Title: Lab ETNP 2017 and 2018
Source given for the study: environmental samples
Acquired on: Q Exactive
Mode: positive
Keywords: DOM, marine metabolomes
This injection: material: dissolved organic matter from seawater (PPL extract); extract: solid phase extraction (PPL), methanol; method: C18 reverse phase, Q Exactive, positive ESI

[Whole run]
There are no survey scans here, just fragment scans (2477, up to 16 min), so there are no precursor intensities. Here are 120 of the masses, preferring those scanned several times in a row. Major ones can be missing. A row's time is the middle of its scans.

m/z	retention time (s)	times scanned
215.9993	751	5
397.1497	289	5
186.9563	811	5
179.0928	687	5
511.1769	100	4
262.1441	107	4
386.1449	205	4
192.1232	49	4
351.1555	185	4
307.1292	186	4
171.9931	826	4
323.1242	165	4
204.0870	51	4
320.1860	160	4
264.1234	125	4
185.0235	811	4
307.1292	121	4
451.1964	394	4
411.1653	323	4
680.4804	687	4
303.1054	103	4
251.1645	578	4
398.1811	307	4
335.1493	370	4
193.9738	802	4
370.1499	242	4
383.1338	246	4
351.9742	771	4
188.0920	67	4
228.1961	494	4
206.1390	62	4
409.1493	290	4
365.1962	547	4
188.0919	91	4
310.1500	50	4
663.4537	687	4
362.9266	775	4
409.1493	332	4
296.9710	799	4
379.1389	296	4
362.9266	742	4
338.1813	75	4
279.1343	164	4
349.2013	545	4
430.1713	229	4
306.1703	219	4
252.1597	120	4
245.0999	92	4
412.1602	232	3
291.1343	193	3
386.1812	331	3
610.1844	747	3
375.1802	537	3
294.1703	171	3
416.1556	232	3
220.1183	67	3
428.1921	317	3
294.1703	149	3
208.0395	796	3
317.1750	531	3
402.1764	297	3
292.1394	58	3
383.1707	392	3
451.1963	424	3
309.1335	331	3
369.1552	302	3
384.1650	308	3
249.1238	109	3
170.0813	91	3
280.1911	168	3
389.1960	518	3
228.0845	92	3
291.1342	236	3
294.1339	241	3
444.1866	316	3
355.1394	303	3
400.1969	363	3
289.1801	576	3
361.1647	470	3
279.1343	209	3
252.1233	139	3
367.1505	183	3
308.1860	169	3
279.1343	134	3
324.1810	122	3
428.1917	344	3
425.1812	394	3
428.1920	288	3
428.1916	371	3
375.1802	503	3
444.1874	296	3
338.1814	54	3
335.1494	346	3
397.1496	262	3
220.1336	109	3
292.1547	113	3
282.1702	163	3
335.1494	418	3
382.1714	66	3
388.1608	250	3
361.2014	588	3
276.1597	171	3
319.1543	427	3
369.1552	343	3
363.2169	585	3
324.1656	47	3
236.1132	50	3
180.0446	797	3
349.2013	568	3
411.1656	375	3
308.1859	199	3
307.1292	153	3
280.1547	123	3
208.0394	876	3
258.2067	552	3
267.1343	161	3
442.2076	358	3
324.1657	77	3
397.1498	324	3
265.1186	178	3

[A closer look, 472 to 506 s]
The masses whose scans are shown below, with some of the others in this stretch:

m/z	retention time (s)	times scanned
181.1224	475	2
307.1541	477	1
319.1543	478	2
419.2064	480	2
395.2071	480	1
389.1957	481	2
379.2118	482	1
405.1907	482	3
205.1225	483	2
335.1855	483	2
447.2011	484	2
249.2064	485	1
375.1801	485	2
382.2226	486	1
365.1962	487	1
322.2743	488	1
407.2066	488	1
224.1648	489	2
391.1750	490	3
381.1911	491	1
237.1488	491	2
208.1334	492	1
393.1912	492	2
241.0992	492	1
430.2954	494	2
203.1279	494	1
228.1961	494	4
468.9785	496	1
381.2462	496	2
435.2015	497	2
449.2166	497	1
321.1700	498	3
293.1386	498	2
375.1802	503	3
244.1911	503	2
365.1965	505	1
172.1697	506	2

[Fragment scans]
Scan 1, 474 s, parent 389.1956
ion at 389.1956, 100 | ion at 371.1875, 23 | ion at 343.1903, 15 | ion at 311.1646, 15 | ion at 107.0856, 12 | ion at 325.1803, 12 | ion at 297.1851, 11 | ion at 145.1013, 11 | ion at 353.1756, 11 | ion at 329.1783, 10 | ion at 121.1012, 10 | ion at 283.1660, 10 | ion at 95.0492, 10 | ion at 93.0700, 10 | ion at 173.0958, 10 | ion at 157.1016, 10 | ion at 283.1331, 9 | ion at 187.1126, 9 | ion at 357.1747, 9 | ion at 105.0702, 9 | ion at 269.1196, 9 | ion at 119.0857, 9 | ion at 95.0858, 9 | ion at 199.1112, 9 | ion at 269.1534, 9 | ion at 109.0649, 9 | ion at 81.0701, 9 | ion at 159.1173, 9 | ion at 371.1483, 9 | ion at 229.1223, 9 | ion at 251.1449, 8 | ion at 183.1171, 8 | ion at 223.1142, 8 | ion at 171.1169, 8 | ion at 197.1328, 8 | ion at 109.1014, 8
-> Ion formula C22H29O6+; adduct and structure open. Confidence 1.00.
Peak assignments: 81.0701 = C6H9+ | 93.0700 = C7H9+ | 95.0492 = C6H7O+ | 95.0858 = C7H11+ | 105.0702 = C8H9+ | 107.0856 = C8H11+ | 109.0649 = C7H9O+ | 109.1014 = C8H13+ | 119.0857 = C9H11+ | 121.1012 = C9H13+ | 145.1013 = C11H13+ | 157.1016 = C12H13+ | 159.1173 = C12H15+ | 171.1169 = C13H15+ | 173.0958 = C12H13O+ | 183.1171 = C14H15+ | 187.1126 = C13H15O+ | 197.1328 = C15H17+ | 199.1112 = C14H15O+ | 229.1223 = C15H17O2+ | 269.1534 = C18H21O2+ | 283.1331 = C18H19O3+ | 297.1851 = C20H25O2+ (C2H4O4 lost) | 311.1646 = C20H23O3+ (C2H6O3 lost) | 325.1803 = C21H25O3+ (CH2O2 + H2O lost) | 343.1903 = C21H27O4+ (CH2O2 lost) | 353.1756 = C22H25O4+ (2 H2O lost) | 389.1956 = C22H29O6+ (precursor)

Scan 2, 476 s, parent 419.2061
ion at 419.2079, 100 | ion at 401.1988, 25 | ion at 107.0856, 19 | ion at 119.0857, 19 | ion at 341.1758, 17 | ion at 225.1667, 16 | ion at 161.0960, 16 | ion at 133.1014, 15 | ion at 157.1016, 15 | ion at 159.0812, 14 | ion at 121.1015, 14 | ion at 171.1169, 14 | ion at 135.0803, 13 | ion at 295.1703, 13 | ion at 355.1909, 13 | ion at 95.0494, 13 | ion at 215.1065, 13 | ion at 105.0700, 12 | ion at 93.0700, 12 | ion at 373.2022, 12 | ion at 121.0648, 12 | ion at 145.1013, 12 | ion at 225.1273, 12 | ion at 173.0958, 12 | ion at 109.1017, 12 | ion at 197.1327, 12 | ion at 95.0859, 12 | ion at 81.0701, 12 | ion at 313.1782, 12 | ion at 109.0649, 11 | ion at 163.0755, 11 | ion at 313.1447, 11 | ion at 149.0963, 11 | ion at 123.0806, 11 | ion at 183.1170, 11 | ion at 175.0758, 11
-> Tentative composition C23H31O7+. Confidence 0.57.
Peak assignments: 81.0701 = C6H9+ | 93.0700 = C7H9+ | 95.0494 = C6H7O+ | 95.0859 = C7H11+ | 105.0700 = C8H9+ | 107.0856 = C8H11+ | 109.0649 = C7H9O+ | 109.1017 = C8H13+ | 119.0857 = C9H11+ | 121.0648 = C8H9O+ | 121.1015 = C9H13+ | 123.0806 = C8H11O+ | 133.1014 = C10H13+ | 135.0803 = C9H11O+ | 145.1013 = C11H13+ | 149.0963 = C10H13O+ | 157.1016 = C12H13+ | 159.0812 = C11H11O+ | 161.0960 = C11H13O+ | 163.0755 = C10H11O2+ | 171.1169 = C13H15+ | 173.0958 = C12H13O+ | 175.0758 = C11H11O2+ | 183.1170 = C14H15+ | 197.1327 = C15H17+ | 215.1065 = C14H15O2+ | 225.1273 = C16H17O+ | 295.1703 = C20H23O2+ | 313.1447 = C19H21O4+ | 341.1758 = C21H25O4+ (C2H6O3 lost) | 355.1909 = C22H27O4+ (CH2O2 + H2O lost) | 373.2022 = C22H29O5+ (CH2O2 lost) | 419.2079 = C23H31O7+ (precursor)

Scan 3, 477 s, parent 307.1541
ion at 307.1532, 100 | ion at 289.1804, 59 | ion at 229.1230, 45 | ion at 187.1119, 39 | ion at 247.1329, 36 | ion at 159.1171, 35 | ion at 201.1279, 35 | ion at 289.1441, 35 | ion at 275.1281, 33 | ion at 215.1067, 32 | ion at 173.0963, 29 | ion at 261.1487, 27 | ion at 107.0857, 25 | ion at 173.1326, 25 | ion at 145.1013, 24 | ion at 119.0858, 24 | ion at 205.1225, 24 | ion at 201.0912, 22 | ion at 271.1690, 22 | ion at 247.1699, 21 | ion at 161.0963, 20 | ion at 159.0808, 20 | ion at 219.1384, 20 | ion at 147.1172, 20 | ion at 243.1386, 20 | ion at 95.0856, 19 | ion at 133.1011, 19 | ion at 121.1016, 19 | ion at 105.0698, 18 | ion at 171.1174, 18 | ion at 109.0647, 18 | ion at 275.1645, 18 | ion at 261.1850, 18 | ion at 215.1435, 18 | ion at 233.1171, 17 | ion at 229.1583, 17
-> Ion formula C17H23O5+; adduct and structure open. Confidence 1.00.
Peak assignments: 95.0856 = C7H11+ | 105.0698 = C8H9+ | 107.0857 = C8H11+ | 109.0647 = C7H9O+ | 119.0858 = C9H11+ | 121.1016 = C9H13+ | 133.1011 = C10H13+ | 145.1013 = C11H13+ | 147.1172 = C11H15+ | 159.0808 = C11H11O+ | 159.1171 = C12H15+ | 161.0963 = C11H13O+ | 171.1174 = C13H15+ | 173.0963 = C12H13O+ | 173.1326 = C13H17+ | 187.1119 = C13H15O+ | 201.0912 = C13H13O2+ | 201.1279 = C14H17O+ | 205.1225 = C13H17O2+ | 215.1067 = C14H15O2+ (C3H8O3 lost) | 215.1435 = C15H19O+ (C2H4O4 lost) | 219.1384 = C14H19O2+ (C3H4O3 lost) | 229.1230 = C15H17O2+ (C2H6O3 lost) | 229.1583 = C16H21O+ (CH2O4 lost) | 233.1171 = C14H17O3+ (C3H6O2 lost) | 243.1386 = C16H19O2+ (CH2O2 + H2O lost) | 247.1329 = C15H19O3+ (C2H4O2 lost) | 261.1487 = C16H21O3+ (CH2O2 lost) | 275.1281 = C16H19O4+ (CH4O lost) | 289.1441 = C17H21O4+ (H2O lost) | 307.1532 = C17H23O5+ (precursor)

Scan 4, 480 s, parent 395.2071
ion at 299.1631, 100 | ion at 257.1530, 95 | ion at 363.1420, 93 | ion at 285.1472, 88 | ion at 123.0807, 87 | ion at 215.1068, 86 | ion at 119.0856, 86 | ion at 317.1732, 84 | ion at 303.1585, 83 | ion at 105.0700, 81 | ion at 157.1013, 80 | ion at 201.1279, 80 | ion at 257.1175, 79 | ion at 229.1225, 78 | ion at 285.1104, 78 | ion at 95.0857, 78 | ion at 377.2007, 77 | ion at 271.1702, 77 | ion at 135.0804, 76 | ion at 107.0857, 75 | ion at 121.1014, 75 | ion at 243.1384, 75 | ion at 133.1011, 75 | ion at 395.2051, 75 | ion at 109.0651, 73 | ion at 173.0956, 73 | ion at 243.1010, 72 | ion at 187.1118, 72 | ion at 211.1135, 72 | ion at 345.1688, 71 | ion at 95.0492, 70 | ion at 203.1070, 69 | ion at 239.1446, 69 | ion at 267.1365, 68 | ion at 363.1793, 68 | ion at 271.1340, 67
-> Tentative composition C21H31O7+. Confidence 0.78.
Peak assignments: 95.0492 = C6H7O+ | 95.0857 = C7H11+ | 105.0700 = C8H9+ | 107.0857 = C8H11+ | 109.0651 = C7H9O+ | 119.0856 = C9H11+ | 121.1014 = C9H13+ | 123.0807 = C8H11O+ | 133.1011 = C10H13+ | 135.0804 = C9H11O+ | 157.1013 = C12H13+ | 173.0956 = C12H13O+ | 187.1118 = C13H15O+ | 201.1279 = C14H17O+ | 203.1070 = C13H15O2+ | 215.1068 = C14H15O2+ | 229.1225 = C15H17O2+ | 243.1384 = C16H19O2+ | 271.1702 = C18H23O2+ | 395.2051 = C21H31O7+ (precursor)

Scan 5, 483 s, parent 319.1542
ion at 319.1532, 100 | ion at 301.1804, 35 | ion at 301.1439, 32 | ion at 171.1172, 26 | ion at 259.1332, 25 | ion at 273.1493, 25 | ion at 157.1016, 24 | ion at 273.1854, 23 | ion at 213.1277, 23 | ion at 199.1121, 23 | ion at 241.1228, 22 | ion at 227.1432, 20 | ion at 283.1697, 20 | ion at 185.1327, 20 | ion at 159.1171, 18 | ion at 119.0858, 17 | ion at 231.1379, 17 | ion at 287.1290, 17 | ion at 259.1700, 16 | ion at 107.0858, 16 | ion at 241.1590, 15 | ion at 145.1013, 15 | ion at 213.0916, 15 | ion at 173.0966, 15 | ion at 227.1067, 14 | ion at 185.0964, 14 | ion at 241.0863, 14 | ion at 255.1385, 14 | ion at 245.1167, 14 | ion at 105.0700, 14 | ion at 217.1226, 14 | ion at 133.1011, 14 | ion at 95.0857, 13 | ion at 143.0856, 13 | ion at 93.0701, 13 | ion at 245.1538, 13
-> Ion formula C18H23O5+; adduct and structure open. Confidence 1.00.
Peak assignments: 93.0701 = C7H9+ | 95.0857 = C7H11+ | 105.0700 = C8H9+ | 107.0858 = C8H11+ | 119.0858 = C9H11+ | 133.1011 = C10H13+ | 143.0856 = C11H11+ | 145.1013 = C11H13+ | 157.1016 = C12H13+ | 159.1171 = C12H15+ | 171.1172 = C13H15+ | 173.0966 = C12H13O+ | 185.0964 = C13H13O+ | 185.1327 = C14H17+ | 199.1121 = C14H15O+ | 213.0916 = C14H13O2+ | 213.1277 = C15H17O+ | 217.1226 = C14H17O2+ | 227.1067 = C15H15O2+ (C3H8O3 lost) | 227.1432 = C16H19O+ (C2H4O4 lost) | 231.1379 = C15H19O2+ (C3H4O3 lost) | 241.0863 = C15H13O3+ | 241.1228 = C16H17O2+ (C2H6O3 lost) | 241.1590 = C17H21O+ (CH2O4 lost) | 245.1167 = C15H17O3+ (C3H6O2 lost) | 245.1538 = C16H21O2+ (C2H2O3 lost) | 255.1385 = C17H19O2+ (CH2O2 + H2O lost) | 259.1332 = C16H19O3+ (C2H4O2 lost) | 273.1493 = C17H21O3+ (CH2O2 lost) | 287.1290 = C17H19O4+ (CH4O lost) | 301.1439 = C18H21O4+ (H2O lost) | 319.1532 = C18H23O5+ (precursor)

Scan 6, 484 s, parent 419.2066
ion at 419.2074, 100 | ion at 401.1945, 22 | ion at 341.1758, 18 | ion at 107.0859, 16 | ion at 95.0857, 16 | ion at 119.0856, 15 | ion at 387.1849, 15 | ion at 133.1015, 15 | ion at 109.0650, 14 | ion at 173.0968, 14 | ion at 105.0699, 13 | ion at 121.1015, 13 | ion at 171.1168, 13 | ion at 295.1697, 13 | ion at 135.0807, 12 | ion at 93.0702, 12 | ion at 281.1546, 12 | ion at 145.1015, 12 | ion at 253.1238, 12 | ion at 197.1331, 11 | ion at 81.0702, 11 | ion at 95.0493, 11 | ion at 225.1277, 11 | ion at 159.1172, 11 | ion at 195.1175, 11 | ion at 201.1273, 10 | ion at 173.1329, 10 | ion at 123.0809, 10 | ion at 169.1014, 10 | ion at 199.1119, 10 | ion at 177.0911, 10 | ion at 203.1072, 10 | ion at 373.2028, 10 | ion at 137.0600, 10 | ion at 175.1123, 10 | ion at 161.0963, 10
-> Ion formula C23H31O7+; adduct and structure open. Confidence 0.99.
Peak assignments: 81.0702 = C6H9+ | 93.0702 = C7H9+ | 95.0493 = C6H7O+ | 95.0857 = C7H11+ | 105.0699 = C8H9+ | 107.0859 = C8H11+ | 109.0650 = C7H9O+ | 119.0856 = C9H11+ | 121.1015 = C9H13+ | 123.0809 = C8H11O+ | 133.1015 = C10H13+ | 135.0807 = C9H11O+ | 137.0600 = C8H9O2+ | 145.1015 = C11H13+ | 159.1172 = C12H15+ | 161.0963 = C11H13O+ | 169.1014 = C13H13+ | 171.1168 = C13H15+ | 173.0968 = C12H13O+ | 173.1329 = C13H17+ | 175.1123 = C12H15O+ | 177.0911 = C11H13O2+ | 195.1175 = C15H15+ | 197.1331 = C15H17+ | 199.1119 = C14H15O+ | 201.1273 = C14H17O+ | 203.1072 = C13H15O2+ | 225.1277 = C16H17O+ | 281.1546 = C19H21O2+ | 295.1697 = C20H23O2+ | 341.1758 = C21H25O4+ (C2H6O3 lost) | 419.2074 = C23H31O7+ (precursor)

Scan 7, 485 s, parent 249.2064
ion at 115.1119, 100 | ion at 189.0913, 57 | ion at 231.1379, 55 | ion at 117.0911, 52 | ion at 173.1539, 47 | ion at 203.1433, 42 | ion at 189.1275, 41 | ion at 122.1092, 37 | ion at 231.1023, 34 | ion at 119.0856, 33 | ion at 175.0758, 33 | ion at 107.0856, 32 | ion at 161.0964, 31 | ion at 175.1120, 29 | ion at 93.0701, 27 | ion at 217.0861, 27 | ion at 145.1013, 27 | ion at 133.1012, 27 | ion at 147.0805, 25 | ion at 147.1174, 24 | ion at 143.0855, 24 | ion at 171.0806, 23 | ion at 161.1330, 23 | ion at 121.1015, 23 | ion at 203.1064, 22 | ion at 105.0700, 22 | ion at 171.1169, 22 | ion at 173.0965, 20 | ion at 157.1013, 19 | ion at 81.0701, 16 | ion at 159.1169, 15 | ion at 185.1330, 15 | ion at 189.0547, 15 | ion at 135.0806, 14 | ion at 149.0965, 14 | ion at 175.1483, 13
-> C13H29O4+; most likely C13H28O4 as [M+H]+. No structure assigned.

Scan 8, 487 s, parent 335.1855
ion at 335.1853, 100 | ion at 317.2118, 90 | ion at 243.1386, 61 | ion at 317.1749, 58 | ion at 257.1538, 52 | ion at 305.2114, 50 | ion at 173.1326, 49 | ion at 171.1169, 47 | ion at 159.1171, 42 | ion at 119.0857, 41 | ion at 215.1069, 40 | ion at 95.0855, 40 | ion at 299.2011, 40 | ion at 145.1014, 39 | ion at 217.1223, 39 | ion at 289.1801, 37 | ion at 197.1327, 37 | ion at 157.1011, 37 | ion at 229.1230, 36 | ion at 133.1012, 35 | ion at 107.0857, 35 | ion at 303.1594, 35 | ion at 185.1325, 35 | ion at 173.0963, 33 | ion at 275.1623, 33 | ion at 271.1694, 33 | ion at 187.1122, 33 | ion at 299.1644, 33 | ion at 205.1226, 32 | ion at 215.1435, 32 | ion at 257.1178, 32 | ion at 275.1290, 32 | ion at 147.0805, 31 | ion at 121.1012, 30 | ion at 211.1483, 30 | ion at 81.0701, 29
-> Ion formula C19H27O5+; adduct and structure open. Confidence 1.00.
Peak assignments: 81.0701 = C6H9+ | 95.0855 = C7H11+ | 107.0857 = C8H11+ | 119.0857 = C9H11+ | 121.1012 = C9H13+ | 133.1012 = C10H13+ | 145.1014 = C11H13+ | 147.0805 = C10H11O+ | 157.1011 = C12H13+ | 159.1171 = C12H15+ | 171.1169 = C13H15+ | 173.0963 = C12H13O+ | 173.1326 = C13H17+ | 185.1325 = C14H17+ | 187.1122 = C13H15O+ | 197.1327 = C15H17+ | 205.1226 = C13H17O2+ | 211.1483 = C16H19+ | 215.1069 = C14H15O2+ | 215.1435 = C15H19O+ | 217.1223 = C14H17O2+ | 229.1230 = C15H17O2+ | 243.1386 = C16H19O2+ (C3H8O3 lost) | 257.1178 = C16H17O3+ | 257.1538 = C17H21O2+ (C2H6O3 lost) | 271.1694 = C18H23O2+ (CH2O2 + H2O lost) | 275.1290 = C16H19O4+ (C3H8O lost) | 289.1801 = C18H25O3+ (CH2O2 lost) | 299.1644 = C19H23O3+ (2 H2O lost) | 303.1594 = C18H23O4+ (CH4O lost) | 317.1749 = C19H25O4+ (H2O lost) | 335.1853 = C19H27O5+ (precursor)

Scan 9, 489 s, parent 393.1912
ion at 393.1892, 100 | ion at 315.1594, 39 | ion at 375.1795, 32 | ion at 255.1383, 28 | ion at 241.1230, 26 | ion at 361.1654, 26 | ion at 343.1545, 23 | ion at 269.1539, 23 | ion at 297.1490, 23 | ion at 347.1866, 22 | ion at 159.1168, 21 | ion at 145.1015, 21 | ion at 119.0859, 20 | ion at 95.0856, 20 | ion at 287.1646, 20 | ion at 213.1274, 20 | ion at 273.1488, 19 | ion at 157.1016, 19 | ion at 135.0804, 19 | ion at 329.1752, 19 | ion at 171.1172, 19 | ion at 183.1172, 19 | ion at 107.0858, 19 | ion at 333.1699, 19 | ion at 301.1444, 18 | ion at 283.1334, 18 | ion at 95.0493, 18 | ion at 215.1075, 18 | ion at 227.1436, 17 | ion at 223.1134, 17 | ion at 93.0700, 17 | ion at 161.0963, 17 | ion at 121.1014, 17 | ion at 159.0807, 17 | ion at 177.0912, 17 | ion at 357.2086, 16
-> C21H29O7+; most likely C21H28O7 as [M+H]+. No structure assigned. Confidence 0.75.
Peak assignments: 93.0700 = C7H9+ | 95.0493 = C6H7O+ | 95.0856 = C7H11+ | 107.0858 = C8H11+ | 119.0859 = C9H11+ | 121.1014 = C9H13+ | 135.0804 = C9H11O+ | 145.1015 = C11H13+ | 157.1016 = C12H13+ | 159.0807 = C11H11O+ | 159.1168 = C12H15+ | 161.0963 = C11H13O+ | 171.1172 = C13H15+ | 177.0912 = C11H13O2+ | 183.1172 = C14H15+ | 213.1274 = C15H17O+ | 215.1075 = C14H15O2+ | 227.1436 = C16H19O+ | 241.1230 = C16H17O2+ | 255.1383 = C17H19O2+ | 269.1539 = C18H21O2+ | 273.1488 = C17H21O3+ | 283.1334 = C18H19O3+ | 287.1646 = C18H23O3+ | 297.1490 = C19H21O3+ | 301.1444 = C18H21O4+ (C3H8O3 lost) | 315.1594 = C19H23O4+ (C2H6O3 lost) | 329.1752 = C20H25O4+ (CH2O2 + H2O lost) | 333.1699 = C19H25O5+ (C2H4O2 lost) | 343.1545 = C20H23O5+ | 347.1866 = C20H27O5+ (CH2O2 lost) | 361.1654 = C20H25O6+ (CH4O lost) | 393.1892 = C21H29O7+ (precursor)

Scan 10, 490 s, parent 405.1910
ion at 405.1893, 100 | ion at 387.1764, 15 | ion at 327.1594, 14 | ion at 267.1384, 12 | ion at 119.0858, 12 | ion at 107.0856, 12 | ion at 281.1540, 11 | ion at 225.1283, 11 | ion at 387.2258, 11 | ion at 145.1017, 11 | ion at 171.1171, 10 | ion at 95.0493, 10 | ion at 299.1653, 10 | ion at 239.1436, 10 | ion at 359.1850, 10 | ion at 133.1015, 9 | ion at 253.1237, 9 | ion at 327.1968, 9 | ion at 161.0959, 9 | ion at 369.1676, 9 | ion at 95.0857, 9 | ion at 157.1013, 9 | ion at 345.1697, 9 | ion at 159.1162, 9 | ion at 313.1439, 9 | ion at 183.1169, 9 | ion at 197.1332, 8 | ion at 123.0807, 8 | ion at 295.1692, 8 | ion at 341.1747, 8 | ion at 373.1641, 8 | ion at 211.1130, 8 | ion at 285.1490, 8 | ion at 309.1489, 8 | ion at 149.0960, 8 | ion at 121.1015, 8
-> C22H29O7+; most likely C22H28O7 as [M+H]+. No structure assigned. Confidence 0.86.
Peak assignments: 95.0493 = C6H7O+ | 95.0857 = C7H11+ | 107.0856 = C8H11+ | 119.0858 = C9H11+ | 121.1015 = C9H13+ | 123.0807 = C8H11O+ | 133.1015 = C10H13+ | 145.1017 = C11H13+ | 149.0960 = C10H13O+ | 157.1013 = C12H13+ | 159.1162 = C12H15+ | 161.0959 = C11H13O+ | 171.1171 = C13H15+ | 183.1169 = C14H15+ | 197.1332 = C15H17+ | 211.1130 = C15H15O+ | 225.1283 = C16H17O+ | 239.1436 = C17H19O+ | 253.1237 = C17H17O2+ | 267.1384 = C18H19O2+ | 281.1540 = C19H21O2+ | 285.1490 = C18H21O3+ | 295.1692 = C20H23O2+ | 299.1653 = C19H23O3+ | 309.1489 = C20H21O3+ | 313.1439 = C19H21O4+ (C3H8O3 lost) | 327.1594 = C20H23O4+ (C2H6O3 lost) | 327.1968 = C21H27O3+ (CH2O4 lost) | 341.1747 = C21H25O4+ (CH2O2 + H2O lost) | 345.1697 = C20H25O5+ (C2H4O2 lost) | 359.1850 = C21H27O5+ (CH2O2 lost) | 373.1641 = C21H25O6+ (CH4O lost) | 405.1893 = C22H29O7+ (precursor)

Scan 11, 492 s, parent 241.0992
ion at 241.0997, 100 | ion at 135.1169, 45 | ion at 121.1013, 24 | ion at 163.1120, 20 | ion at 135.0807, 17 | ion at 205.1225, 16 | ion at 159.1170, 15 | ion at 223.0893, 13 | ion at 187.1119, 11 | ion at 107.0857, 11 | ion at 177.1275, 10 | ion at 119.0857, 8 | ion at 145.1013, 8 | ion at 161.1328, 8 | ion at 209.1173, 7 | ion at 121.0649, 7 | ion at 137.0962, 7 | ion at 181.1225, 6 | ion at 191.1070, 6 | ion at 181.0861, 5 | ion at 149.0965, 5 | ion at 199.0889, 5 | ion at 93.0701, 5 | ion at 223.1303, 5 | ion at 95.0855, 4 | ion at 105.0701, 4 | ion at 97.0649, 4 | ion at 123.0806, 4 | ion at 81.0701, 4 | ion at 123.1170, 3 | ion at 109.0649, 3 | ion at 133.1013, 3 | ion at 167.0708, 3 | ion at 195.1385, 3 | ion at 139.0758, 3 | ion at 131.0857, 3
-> Ion formula C13H18ClO2+; adduct and structure open. Confidence 0.99.
Peak assignments: 81.0701 = C6H9+ | 93.0701 = C7H9+ | 95.0855 = C7H11+ | 97.0649 = C6H9O+ | 105.0701 = C8H9+ | 107.0857 = C8H11+ | 109.0649 = C7H9O+ | 119.0857 = C9H11+ | 121.0649 = C8H9O+ | 121.1013 = C9H13+ | 123.0806 = C8H11O+ | 123.1170 = C9H15+ | 131.0857 = C10H11+ | 133.1013 = C10H13+ | 135.0807 = C9H11O+ | 135.1169 = C10H15+ | 137.0962 = C9H13O+ | 139.0758 = C8H11O2+ | 145.1013 = C11H13+ (C2H5ClO2 lost) | 149.0965 = C10H13O+ (C3H5ClO lost) | 159.1170 = C12H15+ (CH3ClO2 lost) | 161.1328 = C12H17+ (CHClO2 lost) | 163.1120 = C11H15O+ (C2H3ClO lost) | 177.1275 = C12H17O+ (CHClO lost) | 181.1225 = C11H17O2+ (C2HCl lost) | 187.1119 = C13H15O+ | 191.1070 = C12H15O2+ (CH3Cl lost) | 199.0889 = C11H16ClO+ (C2H2O lost) | 205.1225 = C13H17O2+ (HCl lost) | 223.0893 = C13H16ClO+ (H2O lost) | 241.0997 = C13H18ClO2+ (precursor)

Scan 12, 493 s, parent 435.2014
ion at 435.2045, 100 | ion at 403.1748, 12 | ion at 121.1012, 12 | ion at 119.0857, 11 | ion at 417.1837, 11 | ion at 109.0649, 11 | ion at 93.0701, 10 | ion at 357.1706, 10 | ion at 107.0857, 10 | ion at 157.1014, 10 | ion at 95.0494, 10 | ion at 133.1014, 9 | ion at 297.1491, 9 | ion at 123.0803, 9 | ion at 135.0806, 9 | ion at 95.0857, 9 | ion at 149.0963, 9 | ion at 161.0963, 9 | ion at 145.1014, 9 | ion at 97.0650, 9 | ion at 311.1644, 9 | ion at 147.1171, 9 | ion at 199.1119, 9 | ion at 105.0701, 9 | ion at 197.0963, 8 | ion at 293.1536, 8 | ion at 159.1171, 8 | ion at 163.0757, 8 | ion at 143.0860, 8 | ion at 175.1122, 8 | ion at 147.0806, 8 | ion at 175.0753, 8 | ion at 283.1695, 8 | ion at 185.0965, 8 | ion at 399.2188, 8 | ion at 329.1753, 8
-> Tentative composition C23H31O8+. Confidence 0.78.
Peak assignments: 93.0701 = C7H9+ | 95.0494 = C6H7O+ | 95.0857 = C7H11+ | 97.0650 = C6H9O+ | 105.0701 = C8H9+ | 107.0857 = C8H11+ | 109.0649 = C7H9O+ | 119.0857 = C9H11+ | 121.1012 = C9H13+ | 123.0803 = C8H11O+ | 133.1014 = C10H13+ | 135.0806 = C9H11O+ | 143.0860 = C11H11+ | 145.1014 = C11H13+ | 147.0806 = C10H11O+ | 147.1171 = C11H15+ | 149.0963 = C10H13O+ | 157.1014 = C12H13+ | 159.1171 = C12H15+ | 161.0963 = C11H13O+ | 163.0757 = C10H11O2+ | 175.0753 = C11H11O2+ | 175.1122 = C12H15O+ | 185.0965 = C13H13O+ | 197.0963 = C14H13O+ | 199.1119 = C14H15O+ | 283.1695 = C19H23O2+ | 293.1536 = C20H21O2+ | 297.1491 = C19H21O3+ | 311.1644 = C20H23O3+ | 329.1753 = C20H25O4+ | 357.1706 = C21H25O5+ (C2H6O3 lost) | 403.1748 = C22H27O7+ (CH4O lost) | 435.2045 = C23H31O8+ (precursor)

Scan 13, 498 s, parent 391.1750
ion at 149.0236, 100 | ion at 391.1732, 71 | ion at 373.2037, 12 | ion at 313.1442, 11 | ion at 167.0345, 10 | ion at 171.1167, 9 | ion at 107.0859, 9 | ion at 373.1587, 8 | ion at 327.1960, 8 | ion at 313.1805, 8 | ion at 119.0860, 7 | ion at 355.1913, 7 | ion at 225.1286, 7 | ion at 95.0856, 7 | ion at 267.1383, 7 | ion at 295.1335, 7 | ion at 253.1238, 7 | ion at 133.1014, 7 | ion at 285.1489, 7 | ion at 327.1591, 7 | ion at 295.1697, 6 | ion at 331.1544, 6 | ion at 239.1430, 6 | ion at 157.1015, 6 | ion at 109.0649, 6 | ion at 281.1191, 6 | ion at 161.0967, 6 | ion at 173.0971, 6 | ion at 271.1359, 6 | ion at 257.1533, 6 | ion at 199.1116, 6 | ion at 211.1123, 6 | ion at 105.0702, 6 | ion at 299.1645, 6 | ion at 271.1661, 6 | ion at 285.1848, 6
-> Candidate ion formulas, none certain: C21H27O7+, score 0.83. Top candidate: [M+H]+ of C21H26O7. Assuming C21H27O7+: fragments: 331.1544 C19H23O5+, 327.1591 C20H23O4+, 313.1805 C20H25O3+, 313.1442 C19H21O4+, 299.1645 C19H23O3+, 295.1697 C20H23O2+, 295.1335 C19H19O3+, 285.1848 C19H25O2+, 285.1489 C18H21O3+, 267.1383 C18H19O2+, 257.1533 C17H21O2+, 239.1430 C17H19O+, 225.1286 C16H17O+, 211.1123 C15H15O+, 199.1116 C14H15O+, 173.0971 C12H13O+, 171.1167 C13H15+, 167.0345 C8H7O4+, 161.0967 C11H13O+, 157.1015 C12H13+, 149.0236 C8H5O3+, 133.1014 C10H13+, 119.0860 C9H11+, 109.0649 C7H9O+, 107.0859 C8H11+, 105.0702 C8H9+, 95.0856 C7H11+. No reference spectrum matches.

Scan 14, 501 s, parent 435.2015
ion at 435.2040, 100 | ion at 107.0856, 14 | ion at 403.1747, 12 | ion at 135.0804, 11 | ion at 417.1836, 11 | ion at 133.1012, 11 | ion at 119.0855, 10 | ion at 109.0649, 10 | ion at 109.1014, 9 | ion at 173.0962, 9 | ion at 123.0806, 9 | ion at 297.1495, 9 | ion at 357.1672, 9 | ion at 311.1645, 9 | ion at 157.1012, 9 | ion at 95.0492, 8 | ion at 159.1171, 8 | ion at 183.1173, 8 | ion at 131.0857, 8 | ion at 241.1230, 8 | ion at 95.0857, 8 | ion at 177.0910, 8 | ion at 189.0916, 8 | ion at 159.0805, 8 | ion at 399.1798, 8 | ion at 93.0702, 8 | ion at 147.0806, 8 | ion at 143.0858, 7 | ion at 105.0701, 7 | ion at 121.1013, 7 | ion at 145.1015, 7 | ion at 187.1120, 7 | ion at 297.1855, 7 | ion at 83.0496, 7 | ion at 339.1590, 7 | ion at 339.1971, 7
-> Tentative composition C23H31O8+. Confidence 0.81.
Peak assignments: 83.0496 = C5H7O+ | 93.0702 = C7H9+ | 95.0492 = C6H7O+ | 95.0857 = C7H11+ | 105.0701 = C8H9+ | 107.0856 = C8H11+ | 109.0649 = C7H9O+ | 109.1014 = C8H13+ | 119.0855 = C9H11+ | 121.1013 = C9H13+ | 123.0806 = C8H11O+ | 131.0857 = C10H11+ | 133.1012 = C10H13+ | 135.0804 = C9H11O+ | 143.0858 = C11H11+ | 145.1015 = C11H13+ | 147.0806 = C10H11O+ | 157.1012 = C12H13+ | 159.0805 = C11H11O+ | 159.1171 = C12H15+ | 173.0962 = C12H13O+ | 177.0910 = C11H13O2+ | 183.1173 = C14H15+ | 187.1120 = C13H15O+ | 189.0916 = C12H13O2+ | 241.1230 = C16H17O2+ | 297.1495 = C19H21O3+ | 297.1855 = C20H25O2+ | 311.1645 = C20H23O3+ | 339.1590 = C21H23O4+ | 399.1798 = C23H27O6+ (2 H2O lost) | 403.1747 = C22H27O7+ (CH4O lost) | 435.2040 = C23H31O8+ (precursor)

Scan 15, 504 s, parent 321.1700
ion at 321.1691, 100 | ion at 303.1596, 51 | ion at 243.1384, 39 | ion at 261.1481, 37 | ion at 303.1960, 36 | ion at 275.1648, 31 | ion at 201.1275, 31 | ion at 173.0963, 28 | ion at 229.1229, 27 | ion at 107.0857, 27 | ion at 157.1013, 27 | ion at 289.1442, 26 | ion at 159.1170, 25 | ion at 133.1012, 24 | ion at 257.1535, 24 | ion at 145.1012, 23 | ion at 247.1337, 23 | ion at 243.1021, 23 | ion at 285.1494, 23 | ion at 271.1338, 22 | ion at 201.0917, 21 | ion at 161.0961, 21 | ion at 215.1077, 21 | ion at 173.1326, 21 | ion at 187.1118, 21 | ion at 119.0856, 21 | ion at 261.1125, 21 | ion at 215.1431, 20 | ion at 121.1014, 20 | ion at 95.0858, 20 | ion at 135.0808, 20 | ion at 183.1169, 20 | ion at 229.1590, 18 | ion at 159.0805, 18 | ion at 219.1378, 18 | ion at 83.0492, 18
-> C18H25O5+; most likely C18H24O5 as [M+H]+. No structure assigned. Confidence 0.87.
Peak assignments: 83.0492 = C5H7O+ | 95.0858 = C7H11+ | 107.0857 = C8H11+ | 119.0856 = C9H11+ | 121.1014 = C9H13+ | 133.1012 = C10H13+ | 135.0808 = C9H11O+ | 145.1012 = C11H13+ | 157.1013 = C12H13+ | 159.0805 = C11H11O+ | 159.1170 = C12H15+ | 161.0961 = C11H13O+ | 173.0963 = C12H13O+ | 173.1326 = C13H17+ | 183.1169 = C14H15+ | 187.1118 = C13H15O+ | 201.0917 = C13H13O2+ | 201.1275 = C14H17O+ | 215.1077 = C14H15O2+ | 215.1431 = C15H19O+ | 219.1378 = C14H19O2+ | 229.1229 = C15H17O2+ (C3H8O3 lost) | 229.1590 = C16H21O+ (C2H4O4 lost) | 243.1021 = C15H15O3+ | 243.1384 = C16H19O2+ (C2H6O3 lost) | 247.1337 = C15H19O3+ (C3H6O2 lost) | 257.1535 = C17H21O2+ (CH2O2 + H2O lost) | 261.1125 = C15H17O4+ (C3H8O lost) | 261.1481 = C16H21O3+ (C2H4O2 lost) | 271.1338 = C17H19O3+ | 275.1648 = C17H23O3+ (CH2O2 lost) | 285.1494 = C18H21O3+ (2 H2O lost) | 289.1442 = C17H21O4+ (CH4O lost) | 303.1596 = C18H23O4+ (H2O lost) | 321.1691 = C18H25O5+ (precursor)

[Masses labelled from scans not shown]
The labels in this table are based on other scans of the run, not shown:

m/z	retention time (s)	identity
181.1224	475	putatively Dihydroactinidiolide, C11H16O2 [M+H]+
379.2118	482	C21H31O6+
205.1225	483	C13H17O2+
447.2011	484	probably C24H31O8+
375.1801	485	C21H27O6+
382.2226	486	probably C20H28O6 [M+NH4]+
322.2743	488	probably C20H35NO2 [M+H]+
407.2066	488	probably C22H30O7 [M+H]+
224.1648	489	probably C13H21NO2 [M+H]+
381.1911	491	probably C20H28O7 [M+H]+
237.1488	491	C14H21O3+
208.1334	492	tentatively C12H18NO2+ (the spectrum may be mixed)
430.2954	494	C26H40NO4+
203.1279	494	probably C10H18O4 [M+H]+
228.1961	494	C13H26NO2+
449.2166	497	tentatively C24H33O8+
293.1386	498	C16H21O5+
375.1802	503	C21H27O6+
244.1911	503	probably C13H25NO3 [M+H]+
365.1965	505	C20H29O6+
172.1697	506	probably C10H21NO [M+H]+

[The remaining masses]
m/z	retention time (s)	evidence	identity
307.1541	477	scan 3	C17H23O5+
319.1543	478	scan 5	C18H23O5+
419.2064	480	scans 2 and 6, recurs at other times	tentatively C23H31O7+ (perhaps background, or a peak's tail)
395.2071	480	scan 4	tentatively C21H31O7+
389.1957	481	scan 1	C22H29O6+
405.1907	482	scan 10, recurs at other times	probably C22H28O7 [M+H]+ (perhaps background, or a peak's tail)
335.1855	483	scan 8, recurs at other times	C19H27O5+ (perhaps background, or a peak's tail)
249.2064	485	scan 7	probably C13H28O4 [M+H]+
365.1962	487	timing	probably [M+H]+ of the molecule that gives 382.2226 (C20H28O6)
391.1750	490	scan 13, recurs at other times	no label (perhaps background, or a peak's tail)
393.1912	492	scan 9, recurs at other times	probably C21H28O7 [M+H]+ (perhaps background, or a peak's tail)
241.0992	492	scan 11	C13H18ClO2+
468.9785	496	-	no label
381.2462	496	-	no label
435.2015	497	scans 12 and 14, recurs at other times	tentatively C23H31O8+ (perhaps background, or a peak's tail)
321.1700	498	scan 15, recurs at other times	probably C18H24O5 [M+H]+ (perhaps background, or a peak's tail)

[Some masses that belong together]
- At 486 s, 2 masses probably come from one molecule, C20H28O6: 382.2226 [M+NH4]+ and 365.1962 [M+H]+.